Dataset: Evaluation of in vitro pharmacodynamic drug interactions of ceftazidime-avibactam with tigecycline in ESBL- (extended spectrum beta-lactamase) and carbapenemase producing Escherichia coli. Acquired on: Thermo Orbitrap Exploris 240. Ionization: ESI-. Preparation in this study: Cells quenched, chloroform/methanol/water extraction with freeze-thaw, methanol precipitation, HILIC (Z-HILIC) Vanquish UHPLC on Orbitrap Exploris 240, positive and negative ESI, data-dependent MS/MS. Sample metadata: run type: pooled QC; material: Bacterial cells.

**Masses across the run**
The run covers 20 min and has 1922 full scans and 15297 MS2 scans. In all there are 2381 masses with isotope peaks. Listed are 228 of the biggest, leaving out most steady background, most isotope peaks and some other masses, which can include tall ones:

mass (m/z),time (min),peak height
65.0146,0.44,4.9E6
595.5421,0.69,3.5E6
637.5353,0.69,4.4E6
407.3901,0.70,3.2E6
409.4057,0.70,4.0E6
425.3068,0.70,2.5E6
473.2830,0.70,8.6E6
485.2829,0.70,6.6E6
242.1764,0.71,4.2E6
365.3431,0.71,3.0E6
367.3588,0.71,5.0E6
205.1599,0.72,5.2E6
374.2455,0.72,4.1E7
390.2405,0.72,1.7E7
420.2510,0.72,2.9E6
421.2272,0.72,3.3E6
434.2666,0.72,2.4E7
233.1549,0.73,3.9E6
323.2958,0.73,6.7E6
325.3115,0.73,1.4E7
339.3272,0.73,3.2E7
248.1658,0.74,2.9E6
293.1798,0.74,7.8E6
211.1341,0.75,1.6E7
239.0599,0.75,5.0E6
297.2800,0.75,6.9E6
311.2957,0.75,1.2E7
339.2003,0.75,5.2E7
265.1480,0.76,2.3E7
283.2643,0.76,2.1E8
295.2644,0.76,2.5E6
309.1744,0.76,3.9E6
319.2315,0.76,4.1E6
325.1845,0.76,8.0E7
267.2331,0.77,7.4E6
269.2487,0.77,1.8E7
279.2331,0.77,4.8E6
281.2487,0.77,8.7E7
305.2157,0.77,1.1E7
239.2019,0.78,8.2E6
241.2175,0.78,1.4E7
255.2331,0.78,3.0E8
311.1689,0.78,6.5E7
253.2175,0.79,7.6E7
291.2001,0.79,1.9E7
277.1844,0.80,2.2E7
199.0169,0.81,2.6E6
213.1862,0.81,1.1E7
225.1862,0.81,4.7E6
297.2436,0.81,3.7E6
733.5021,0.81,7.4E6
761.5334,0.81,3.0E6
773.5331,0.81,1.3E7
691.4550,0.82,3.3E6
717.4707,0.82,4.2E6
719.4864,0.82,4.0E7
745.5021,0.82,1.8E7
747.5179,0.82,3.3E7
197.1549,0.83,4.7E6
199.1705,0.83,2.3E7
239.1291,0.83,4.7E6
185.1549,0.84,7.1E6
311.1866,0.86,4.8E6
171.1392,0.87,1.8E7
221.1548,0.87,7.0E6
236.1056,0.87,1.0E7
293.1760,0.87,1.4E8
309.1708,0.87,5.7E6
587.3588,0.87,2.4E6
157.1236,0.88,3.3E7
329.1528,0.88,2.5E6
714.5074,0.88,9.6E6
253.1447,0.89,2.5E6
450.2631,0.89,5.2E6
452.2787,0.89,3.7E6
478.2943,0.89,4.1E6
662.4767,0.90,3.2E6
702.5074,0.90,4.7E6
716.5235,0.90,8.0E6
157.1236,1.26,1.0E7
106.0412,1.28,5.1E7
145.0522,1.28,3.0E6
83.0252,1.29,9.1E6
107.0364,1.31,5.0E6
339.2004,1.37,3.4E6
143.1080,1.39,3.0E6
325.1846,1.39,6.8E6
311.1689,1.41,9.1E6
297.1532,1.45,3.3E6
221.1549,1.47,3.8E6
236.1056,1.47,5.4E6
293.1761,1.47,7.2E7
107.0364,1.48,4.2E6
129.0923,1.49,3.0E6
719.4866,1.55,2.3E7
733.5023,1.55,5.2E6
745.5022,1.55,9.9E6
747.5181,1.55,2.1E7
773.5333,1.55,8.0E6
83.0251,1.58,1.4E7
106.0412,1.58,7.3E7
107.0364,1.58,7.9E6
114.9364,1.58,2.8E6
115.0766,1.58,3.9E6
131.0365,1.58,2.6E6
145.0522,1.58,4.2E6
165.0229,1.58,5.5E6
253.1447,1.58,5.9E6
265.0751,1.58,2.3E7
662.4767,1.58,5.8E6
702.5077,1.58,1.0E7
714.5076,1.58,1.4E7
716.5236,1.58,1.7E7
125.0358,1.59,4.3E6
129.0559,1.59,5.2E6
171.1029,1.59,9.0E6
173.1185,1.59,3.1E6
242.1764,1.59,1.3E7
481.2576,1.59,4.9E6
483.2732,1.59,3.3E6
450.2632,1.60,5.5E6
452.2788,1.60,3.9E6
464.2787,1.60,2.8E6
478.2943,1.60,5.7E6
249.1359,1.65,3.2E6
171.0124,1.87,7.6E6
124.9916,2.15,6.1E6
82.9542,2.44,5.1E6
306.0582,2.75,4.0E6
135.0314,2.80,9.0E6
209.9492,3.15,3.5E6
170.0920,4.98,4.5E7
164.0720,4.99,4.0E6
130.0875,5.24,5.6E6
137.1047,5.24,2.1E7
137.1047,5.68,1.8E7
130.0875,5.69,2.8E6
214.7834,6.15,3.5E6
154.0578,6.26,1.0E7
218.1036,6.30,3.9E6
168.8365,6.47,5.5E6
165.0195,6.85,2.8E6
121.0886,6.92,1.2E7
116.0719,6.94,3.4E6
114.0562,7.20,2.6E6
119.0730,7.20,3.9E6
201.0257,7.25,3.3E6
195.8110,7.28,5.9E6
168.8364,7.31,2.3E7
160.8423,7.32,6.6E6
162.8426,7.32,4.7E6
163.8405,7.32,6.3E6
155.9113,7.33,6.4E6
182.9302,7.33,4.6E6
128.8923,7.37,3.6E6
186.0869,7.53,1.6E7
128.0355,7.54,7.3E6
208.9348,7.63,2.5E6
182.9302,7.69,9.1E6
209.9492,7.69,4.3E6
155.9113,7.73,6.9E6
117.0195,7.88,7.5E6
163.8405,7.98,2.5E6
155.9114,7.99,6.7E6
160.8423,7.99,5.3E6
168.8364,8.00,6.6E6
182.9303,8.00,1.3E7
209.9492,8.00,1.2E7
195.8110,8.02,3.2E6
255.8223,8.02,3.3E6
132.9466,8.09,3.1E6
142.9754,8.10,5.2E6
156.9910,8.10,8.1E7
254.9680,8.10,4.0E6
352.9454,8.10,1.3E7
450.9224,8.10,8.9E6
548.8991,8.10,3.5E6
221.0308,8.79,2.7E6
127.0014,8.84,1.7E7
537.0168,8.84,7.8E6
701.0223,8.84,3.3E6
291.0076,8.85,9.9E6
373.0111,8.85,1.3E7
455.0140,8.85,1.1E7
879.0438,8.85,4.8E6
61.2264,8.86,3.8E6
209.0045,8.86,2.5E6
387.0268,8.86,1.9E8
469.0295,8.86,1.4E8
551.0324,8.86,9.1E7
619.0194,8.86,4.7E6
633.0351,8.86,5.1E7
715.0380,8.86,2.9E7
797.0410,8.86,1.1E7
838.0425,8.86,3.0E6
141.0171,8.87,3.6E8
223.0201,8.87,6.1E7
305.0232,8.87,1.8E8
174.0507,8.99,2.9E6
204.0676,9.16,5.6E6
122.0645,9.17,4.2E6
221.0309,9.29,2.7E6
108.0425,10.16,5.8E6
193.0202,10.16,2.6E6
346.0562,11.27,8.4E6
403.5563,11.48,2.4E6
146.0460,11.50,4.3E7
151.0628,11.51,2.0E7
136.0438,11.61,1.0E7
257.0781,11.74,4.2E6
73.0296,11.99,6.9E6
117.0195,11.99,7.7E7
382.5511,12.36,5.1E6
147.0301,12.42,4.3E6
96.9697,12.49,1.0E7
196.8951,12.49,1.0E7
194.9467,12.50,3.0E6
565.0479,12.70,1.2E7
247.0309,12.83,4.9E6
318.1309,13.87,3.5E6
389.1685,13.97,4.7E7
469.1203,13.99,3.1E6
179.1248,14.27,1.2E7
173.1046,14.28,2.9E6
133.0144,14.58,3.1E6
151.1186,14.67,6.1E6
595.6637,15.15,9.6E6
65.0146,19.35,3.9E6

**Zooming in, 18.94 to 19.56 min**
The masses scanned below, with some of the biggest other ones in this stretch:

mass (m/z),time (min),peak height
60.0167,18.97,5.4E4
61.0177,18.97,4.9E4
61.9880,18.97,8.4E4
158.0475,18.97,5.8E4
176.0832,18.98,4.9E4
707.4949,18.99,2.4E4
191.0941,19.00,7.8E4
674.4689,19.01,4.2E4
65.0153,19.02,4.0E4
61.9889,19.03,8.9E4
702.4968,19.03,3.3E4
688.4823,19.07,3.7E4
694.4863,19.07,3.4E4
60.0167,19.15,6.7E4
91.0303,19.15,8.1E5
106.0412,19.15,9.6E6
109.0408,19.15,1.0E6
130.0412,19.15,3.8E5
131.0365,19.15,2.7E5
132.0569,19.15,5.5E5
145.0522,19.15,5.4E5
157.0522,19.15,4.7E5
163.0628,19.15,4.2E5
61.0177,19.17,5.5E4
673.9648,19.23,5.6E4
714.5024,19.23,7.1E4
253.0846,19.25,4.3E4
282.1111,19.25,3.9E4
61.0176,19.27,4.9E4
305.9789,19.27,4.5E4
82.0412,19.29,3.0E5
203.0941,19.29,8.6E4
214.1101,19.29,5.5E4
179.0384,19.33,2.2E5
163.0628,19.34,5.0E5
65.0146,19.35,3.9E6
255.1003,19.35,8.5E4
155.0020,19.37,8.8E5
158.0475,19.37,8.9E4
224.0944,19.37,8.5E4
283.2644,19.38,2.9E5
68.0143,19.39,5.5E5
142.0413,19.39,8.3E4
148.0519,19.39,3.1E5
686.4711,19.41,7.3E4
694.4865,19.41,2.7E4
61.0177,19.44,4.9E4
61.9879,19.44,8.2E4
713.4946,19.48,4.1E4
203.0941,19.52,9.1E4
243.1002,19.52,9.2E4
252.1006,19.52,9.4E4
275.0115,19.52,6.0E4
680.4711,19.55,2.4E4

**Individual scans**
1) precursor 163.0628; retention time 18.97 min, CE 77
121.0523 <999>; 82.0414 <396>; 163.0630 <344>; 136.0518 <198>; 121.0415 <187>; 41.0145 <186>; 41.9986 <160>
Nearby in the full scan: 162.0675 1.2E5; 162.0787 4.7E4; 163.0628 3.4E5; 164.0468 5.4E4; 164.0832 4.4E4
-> Likely formula C7H8N4O ([M-H]-, ion C7H7N4O-).
Ranked candidates for C7H8N4O [M-H]-: 2,5-dimethyl-1H-[1,2,4]triazolo[1,5-a]pyrimidin-7-one, Cc1cc(=O)n2[nH]c(C)nc2n1 (12%) | 2-amino-5-methyl-6H-pyrazolo[1,5-a]pyrimidin-7-one, CC1=Nc2cc(N)nn2C(=O)C1 (4%) | other (84%)
Peaks: 41.9986 = CNO- | 82.0414 = C3H4N3- loss of C4H3NO | 121.0415 = C6H5N2O- loss of CH2N2 | 121.0523 = C5H5N4- loss of C2H2O | 136.0518 = C6H6N3O- loss of HCN | 163.0630 = C7H7N4O- (precursor)

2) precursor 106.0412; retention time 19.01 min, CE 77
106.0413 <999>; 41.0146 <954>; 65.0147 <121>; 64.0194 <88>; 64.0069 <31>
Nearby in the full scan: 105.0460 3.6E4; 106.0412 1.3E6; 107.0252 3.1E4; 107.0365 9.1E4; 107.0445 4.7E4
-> Likely formula C5H5N3 ([M-H]-, ion C5H4N3-).
Ranked candidates for C5H5N3 [M-H]-: 5-ethynyl-1H-imidazol-2-amine, C#Cc1cnc(N)[nH]1 (10%) | CC(CC#N)=NC#N (in silico) (4%) | other (86%)
Peaks: 64.0194 = C4H2N- loss of CH2N2 | 65.0147 = C3HN2- loss of C2H3N | 106.0413 = C5H4N3- (precursor)

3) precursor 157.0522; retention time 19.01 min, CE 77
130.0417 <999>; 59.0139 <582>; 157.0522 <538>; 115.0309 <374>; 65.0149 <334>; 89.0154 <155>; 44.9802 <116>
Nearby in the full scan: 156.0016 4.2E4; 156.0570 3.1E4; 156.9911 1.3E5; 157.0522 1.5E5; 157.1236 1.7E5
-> Likely formula C8H6N4 ([M-H]-, ion C8H5N4-).
Ranked candidates for C8H6N4 [M-H]-: [3-(cyanoamino)phenyl]cyanamide, N#CNc1cccc(NC#N)c1 (6%) | [2-(cyanoamino)phenyl]cyanamide, N#CNc1ccccc1NC#N (6%) | quinoxaline-2,3-diimine, N=C1N=c2ccccc2=NC1=N (5%) | [4-(cyanoamino)phenyl]cyanamide, N#CNc1ccc(NC#N)cc1 (4%) | other (79%)
Peaks: 65.0149 = C3HN2- loss of C5H4N2 | 130.0417 = C7H4N3- loss of HCN | 157.0522 = C8H5N4- (precursor)

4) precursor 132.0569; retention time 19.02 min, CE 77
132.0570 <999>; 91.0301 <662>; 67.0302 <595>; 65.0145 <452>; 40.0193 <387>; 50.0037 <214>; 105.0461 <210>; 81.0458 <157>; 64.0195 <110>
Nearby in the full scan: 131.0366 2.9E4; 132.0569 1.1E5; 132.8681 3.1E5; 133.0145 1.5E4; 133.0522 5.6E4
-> The ion is C7H6N3-.
Peaks: 40.0193 = C2H2N- loss of C5H4N2 | 50.0037 = C3N- loss of C4H6N2 | 64.0195 = C4H2N- loss of C3H4N2 | 65.0145 = C3HN2- loss of C4H5N | 67.0302 = C3H3N2- loss of C4H3N | 91.0301 = C5H3N2- loss of C2H3N | 105.0461 = C6H5N2- loss of HCN | 132.0570 = C7H6N3- (precursor)

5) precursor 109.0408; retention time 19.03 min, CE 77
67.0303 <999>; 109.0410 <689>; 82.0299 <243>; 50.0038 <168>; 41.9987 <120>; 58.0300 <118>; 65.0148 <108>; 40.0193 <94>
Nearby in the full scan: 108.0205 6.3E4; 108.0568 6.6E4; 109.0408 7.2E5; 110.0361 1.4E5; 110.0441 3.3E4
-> The ion is C5H5N2O-.
Peaks: 40.0193 = C2H2N- loss of C3H3NO | 41.9987 = CNO- loss of C4H5N | 50.0038 = C3N- loss of C2H5NO | 65.0148 = C3HN2- loss of C2H4O | 67.0303 = C3H3N2- loss of C2H2O | 82.0299 = C4H4NO- loss of HCN | 109.0410 = C5H5N2O- (precursor)

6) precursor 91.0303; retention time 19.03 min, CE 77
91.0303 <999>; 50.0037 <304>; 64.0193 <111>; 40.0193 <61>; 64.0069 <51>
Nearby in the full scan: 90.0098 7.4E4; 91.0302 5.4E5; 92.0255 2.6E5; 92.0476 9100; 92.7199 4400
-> Likely formula C5H4N2 ([M-H]-, ion C5H3N2-).
Ranked candidates for C5H4N2 [M-H]-: Pyrrole-2-carbonitrile, N#Cc1ccc[nH]1 (8%) | 1H-pyrrole-3-carbonitrile, N#Cc1cc[nH]c1 (6%) | other (86%)
Peaks: 50.0037 = C3N- loss of C2H3N | 64.0069 = C3N2-• | 64.0193 = C4H2N- loss of HCN | 91.0303 = C5H3N2- (precursor)

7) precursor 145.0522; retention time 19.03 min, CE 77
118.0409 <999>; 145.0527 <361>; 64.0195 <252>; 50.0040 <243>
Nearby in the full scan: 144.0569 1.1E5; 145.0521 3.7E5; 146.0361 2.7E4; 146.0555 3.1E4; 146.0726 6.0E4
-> Likely formula C7H6N4 ([M-H]-, ion C7H5N4-).
Peaks: 50.0040 = C3N- loss of C4H5N3 | 64.0195 = C4H2N- loss of C3H3N3 | 118.0409 = C6H4N3- loss of HCN | 145.0527 = C7H5N4- (precursor)

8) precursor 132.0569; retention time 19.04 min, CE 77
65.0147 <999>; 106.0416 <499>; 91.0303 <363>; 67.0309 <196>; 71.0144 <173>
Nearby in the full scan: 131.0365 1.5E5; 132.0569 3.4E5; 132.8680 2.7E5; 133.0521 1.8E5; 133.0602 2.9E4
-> The ion is C7H6N3-.
Peaks: 65.0147 = C3HN2- loss of C4H5N | 67.0309 = C3H3N2- loss of C4H3N | 91.0303 = C5H3N2- loss of C2H3N | 106.0416 = C5H4N3- loss of C2H2

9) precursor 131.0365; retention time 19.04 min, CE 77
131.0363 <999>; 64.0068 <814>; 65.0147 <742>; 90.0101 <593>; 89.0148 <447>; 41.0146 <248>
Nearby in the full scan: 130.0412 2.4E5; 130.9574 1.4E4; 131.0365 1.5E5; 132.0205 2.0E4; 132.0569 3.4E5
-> The ion is C6H3N4-.
Peaks: 64.0068 = C3N2-• | 65.0147 = C3HN2- loss of C3H2N2 | 90.0101 = C4N3- loss of C2H3N | 131.0363 = C6H3N4- (precursor)

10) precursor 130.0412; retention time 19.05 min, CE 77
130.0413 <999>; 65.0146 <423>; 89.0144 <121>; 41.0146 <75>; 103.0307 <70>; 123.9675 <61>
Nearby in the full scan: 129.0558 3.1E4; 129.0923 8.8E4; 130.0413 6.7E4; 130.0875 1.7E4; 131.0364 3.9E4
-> The ion is C7H4N3-.
Peaks: 65.0146 = C3HN2- loss of C4H3N | 130.0413 = C7H4N3- (precursor)

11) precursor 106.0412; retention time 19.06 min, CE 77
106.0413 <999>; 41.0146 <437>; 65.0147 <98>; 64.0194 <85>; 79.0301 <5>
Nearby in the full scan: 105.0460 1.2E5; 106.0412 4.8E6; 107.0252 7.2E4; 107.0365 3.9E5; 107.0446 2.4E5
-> Likely formula C5H5N3 ([M-H]-, ion C5H4N3-).
Ranked candidates for C5H5N3 [M-H]-: 5-ethynyl-1H-imidazol-2-amine, C#Cc1cnc(N)[nH]1 (10%) | CC(CC#N)=NC#N (in silico) (4%) | other (86%)
Peaks: 64.0194 = C4H2N- loss of CH2N2 | 65.0147 = C3HN2- loss of C2H3N | 106.0413 = C5H4N3- (precursor)

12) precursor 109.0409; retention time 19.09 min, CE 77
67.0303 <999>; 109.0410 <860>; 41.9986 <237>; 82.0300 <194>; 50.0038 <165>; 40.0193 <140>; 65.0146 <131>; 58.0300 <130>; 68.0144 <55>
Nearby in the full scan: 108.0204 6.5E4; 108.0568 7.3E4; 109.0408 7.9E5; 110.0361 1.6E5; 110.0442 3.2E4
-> Likely formula C5H6N2O ([M-H]-, ion C5H5N2O-).
Ranked candidates for C5H6N2O [M-H]-: N-[(Z)-2-cyanoethenyl]acetamide, CC(=O)NC=CC#N (30%) | N-(1-cyanoethenyl)acetamide, C=C(C#N)NC(C)=O (8%) | other (62%)
Peaks: 40.0193 = C2H2N- loss of C3H3NO | 41.9986 = CNO- loss of C4H5N | 50.0038 = C3N- loss of C2H5NO | 65.0146 = C3HN2- loss of C2H4O | 67.0303 = C3H3N2- loss of C2H2O | 68.0144 = C3H2NO- loss of C2H3N | 82.0300 = C4H4NO- loss of HCN | 109.0410 = C5H5N2O- (precursor)

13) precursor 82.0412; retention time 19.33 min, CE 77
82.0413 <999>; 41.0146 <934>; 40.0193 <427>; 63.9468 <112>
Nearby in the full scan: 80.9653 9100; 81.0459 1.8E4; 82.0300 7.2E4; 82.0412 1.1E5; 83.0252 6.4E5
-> The ion is C3H4N3-.
Peaks: 40.0193 = C2H2N- loss of CH2N2 | 82.0413 = C3H4N3- (precursor)

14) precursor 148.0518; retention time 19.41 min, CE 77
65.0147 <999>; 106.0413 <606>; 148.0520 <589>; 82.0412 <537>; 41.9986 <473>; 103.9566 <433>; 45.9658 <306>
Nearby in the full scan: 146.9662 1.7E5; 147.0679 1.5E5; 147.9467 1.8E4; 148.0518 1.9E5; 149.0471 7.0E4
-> Likely formula C7H7N3O ([M-H]-, ion C7H6N3O-).
Ranked candidates for C7H7N3O [M-H]-: 5-methyl-1H-pyrazolo[1,5-a]pyrimidin-7-one, Cc1cc(=O)n2[nH]ccc2n1 (10%) | 4-amino-6-methyl-2-oxo-1H-pyridine-3-carbonitrile, Cc1cc(N)c(C#N)c(=O)[nH]1 (3%) | other (87%)
Peaks: 41.9986 = CNO- | 65.0147 = C3HN2- loss of C4H5NO | 82.0412 = C3H4N3- loss of C4H2O | 106.0413 = C5H4N3- loss of C2H2O | 148.0520 = C7H6N3O- (precursor)

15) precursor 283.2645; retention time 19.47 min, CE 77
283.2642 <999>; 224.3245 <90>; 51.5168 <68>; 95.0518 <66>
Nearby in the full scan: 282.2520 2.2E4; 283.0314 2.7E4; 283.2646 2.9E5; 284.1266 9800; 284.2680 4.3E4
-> The ion is C18H35O2-. This scan alone may not settle the call.

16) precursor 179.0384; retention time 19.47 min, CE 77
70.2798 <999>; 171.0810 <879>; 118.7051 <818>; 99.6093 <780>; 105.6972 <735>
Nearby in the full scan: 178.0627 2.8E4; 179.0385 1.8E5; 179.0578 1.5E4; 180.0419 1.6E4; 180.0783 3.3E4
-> Ion formula probably C6H11O4S-. This scan alone may not settle the call. Some main peaks are unassigned, so the spectrum may be mixed.

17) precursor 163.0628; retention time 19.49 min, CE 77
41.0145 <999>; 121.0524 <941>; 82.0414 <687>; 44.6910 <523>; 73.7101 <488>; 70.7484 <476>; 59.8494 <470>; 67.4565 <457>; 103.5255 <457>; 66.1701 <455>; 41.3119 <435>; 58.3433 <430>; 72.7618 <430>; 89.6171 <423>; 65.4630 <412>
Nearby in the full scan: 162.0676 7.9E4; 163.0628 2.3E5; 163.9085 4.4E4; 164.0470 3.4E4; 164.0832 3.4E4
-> Likely formula C7H8N4O ([M-H]-, ion C7H7N4O-). Some main peaks are unassigned, so the spectrum may be mixed.

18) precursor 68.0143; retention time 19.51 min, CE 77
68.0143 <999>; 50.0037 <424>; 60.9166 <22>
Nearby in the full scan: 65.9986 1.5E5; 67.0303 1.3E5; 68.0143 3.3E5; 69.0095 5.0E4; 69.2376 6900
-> Likely formula C3H3NO ([M-H]-, ion C3H2NO-). This scan alone may not settle the call.
Peaks: 50.0037 = C3N- loss of H2O | 68.0143 = C3H2NO- (precursor)

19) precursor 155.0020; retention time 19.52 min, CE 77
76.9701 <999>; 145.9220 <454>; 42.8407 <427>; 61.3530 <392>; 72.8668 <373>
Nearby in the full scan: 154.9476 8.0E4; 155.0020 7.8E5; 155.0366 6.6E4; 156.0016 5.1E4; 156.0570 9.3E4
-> Ion formula probably C3H7O5S-. This scan alone may not settle the call.

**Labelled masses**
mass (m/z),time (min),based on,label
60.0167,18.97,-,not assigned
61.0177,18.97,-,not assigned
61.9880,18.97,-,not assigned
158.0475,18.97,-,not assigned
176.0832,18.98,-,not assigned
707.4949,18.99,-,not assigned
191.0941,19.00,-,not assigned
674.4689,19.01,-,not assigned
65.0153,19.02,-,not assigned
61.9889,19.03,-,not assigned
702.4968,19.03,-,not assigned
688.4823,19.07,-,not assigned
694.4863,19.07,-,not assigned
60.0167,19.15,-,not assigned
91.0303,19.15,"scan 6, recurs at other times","probably C5H4N2 [M-H]- (perhaps background, or a peak's tail)"
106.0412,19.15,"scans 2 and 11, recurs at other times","probably C5H5N3 [M-H]- (perhaps background, or a peak's tail)"
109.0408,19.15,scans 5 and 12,probably C5H6N2O [M-H]-
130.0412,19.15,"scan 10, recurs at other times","C7H4N3- (perhaps background, or a peak's tail)"
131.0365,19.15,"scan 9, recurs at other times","C6H3N4- (perhaps background, or a peak's tail)"
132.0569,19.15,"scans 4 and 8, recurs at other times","C7H6N3- (perhaps background, or a peak's tail)"
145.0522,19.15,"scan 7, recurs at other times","probably C7H6N4 [M-H]- (perhaps background, or a peak's tail)"
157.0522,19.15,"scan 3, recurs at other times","probably C8H6N4 [M-H]- (perhaps background, or a peak's tail)"
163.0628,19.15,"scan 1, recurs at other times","probably C7H8N4O [M-H]- (perhaps background, or a peak's tail)"
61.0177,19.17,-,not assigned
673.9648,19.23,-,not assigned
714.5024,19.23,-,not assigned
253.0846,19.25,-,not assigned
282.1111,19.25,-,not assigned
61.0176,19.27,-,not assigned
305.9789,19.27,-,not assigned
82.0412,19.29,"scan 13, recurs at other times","C3H4N3- (perhaps background, or a peak's tail)"
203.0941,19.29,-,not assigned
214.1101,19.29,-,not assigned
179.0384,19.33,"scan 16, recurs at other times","tentatively C6H11O4S- (the spectrum may be mixed) (perhaps background, or a peak's tail)"
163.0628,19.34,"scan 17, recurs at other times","probably C7H8N4O [M-H]- (the spectrum may be mixed) (perhaps background, or a peak's tail)"
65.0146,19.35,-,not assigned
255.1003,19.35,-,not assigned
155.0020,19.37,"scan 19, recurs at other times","tentatively C3H7O5S- (perhaps background, or a peak's tail)"
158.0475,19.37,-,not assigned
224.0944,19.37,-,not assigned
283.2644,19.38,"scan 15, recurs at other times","probably C18H35O2- (perhaps background, or a peak's tail)"
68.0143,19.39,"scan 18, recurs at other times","probably C3H3NO [M-H]- (perhaps background, or a peak's tail)"
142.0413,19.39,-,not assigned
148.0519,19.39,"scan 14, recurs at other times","probably C7H7N3O [M-H]- (perhaps background, or a peak's tail)"
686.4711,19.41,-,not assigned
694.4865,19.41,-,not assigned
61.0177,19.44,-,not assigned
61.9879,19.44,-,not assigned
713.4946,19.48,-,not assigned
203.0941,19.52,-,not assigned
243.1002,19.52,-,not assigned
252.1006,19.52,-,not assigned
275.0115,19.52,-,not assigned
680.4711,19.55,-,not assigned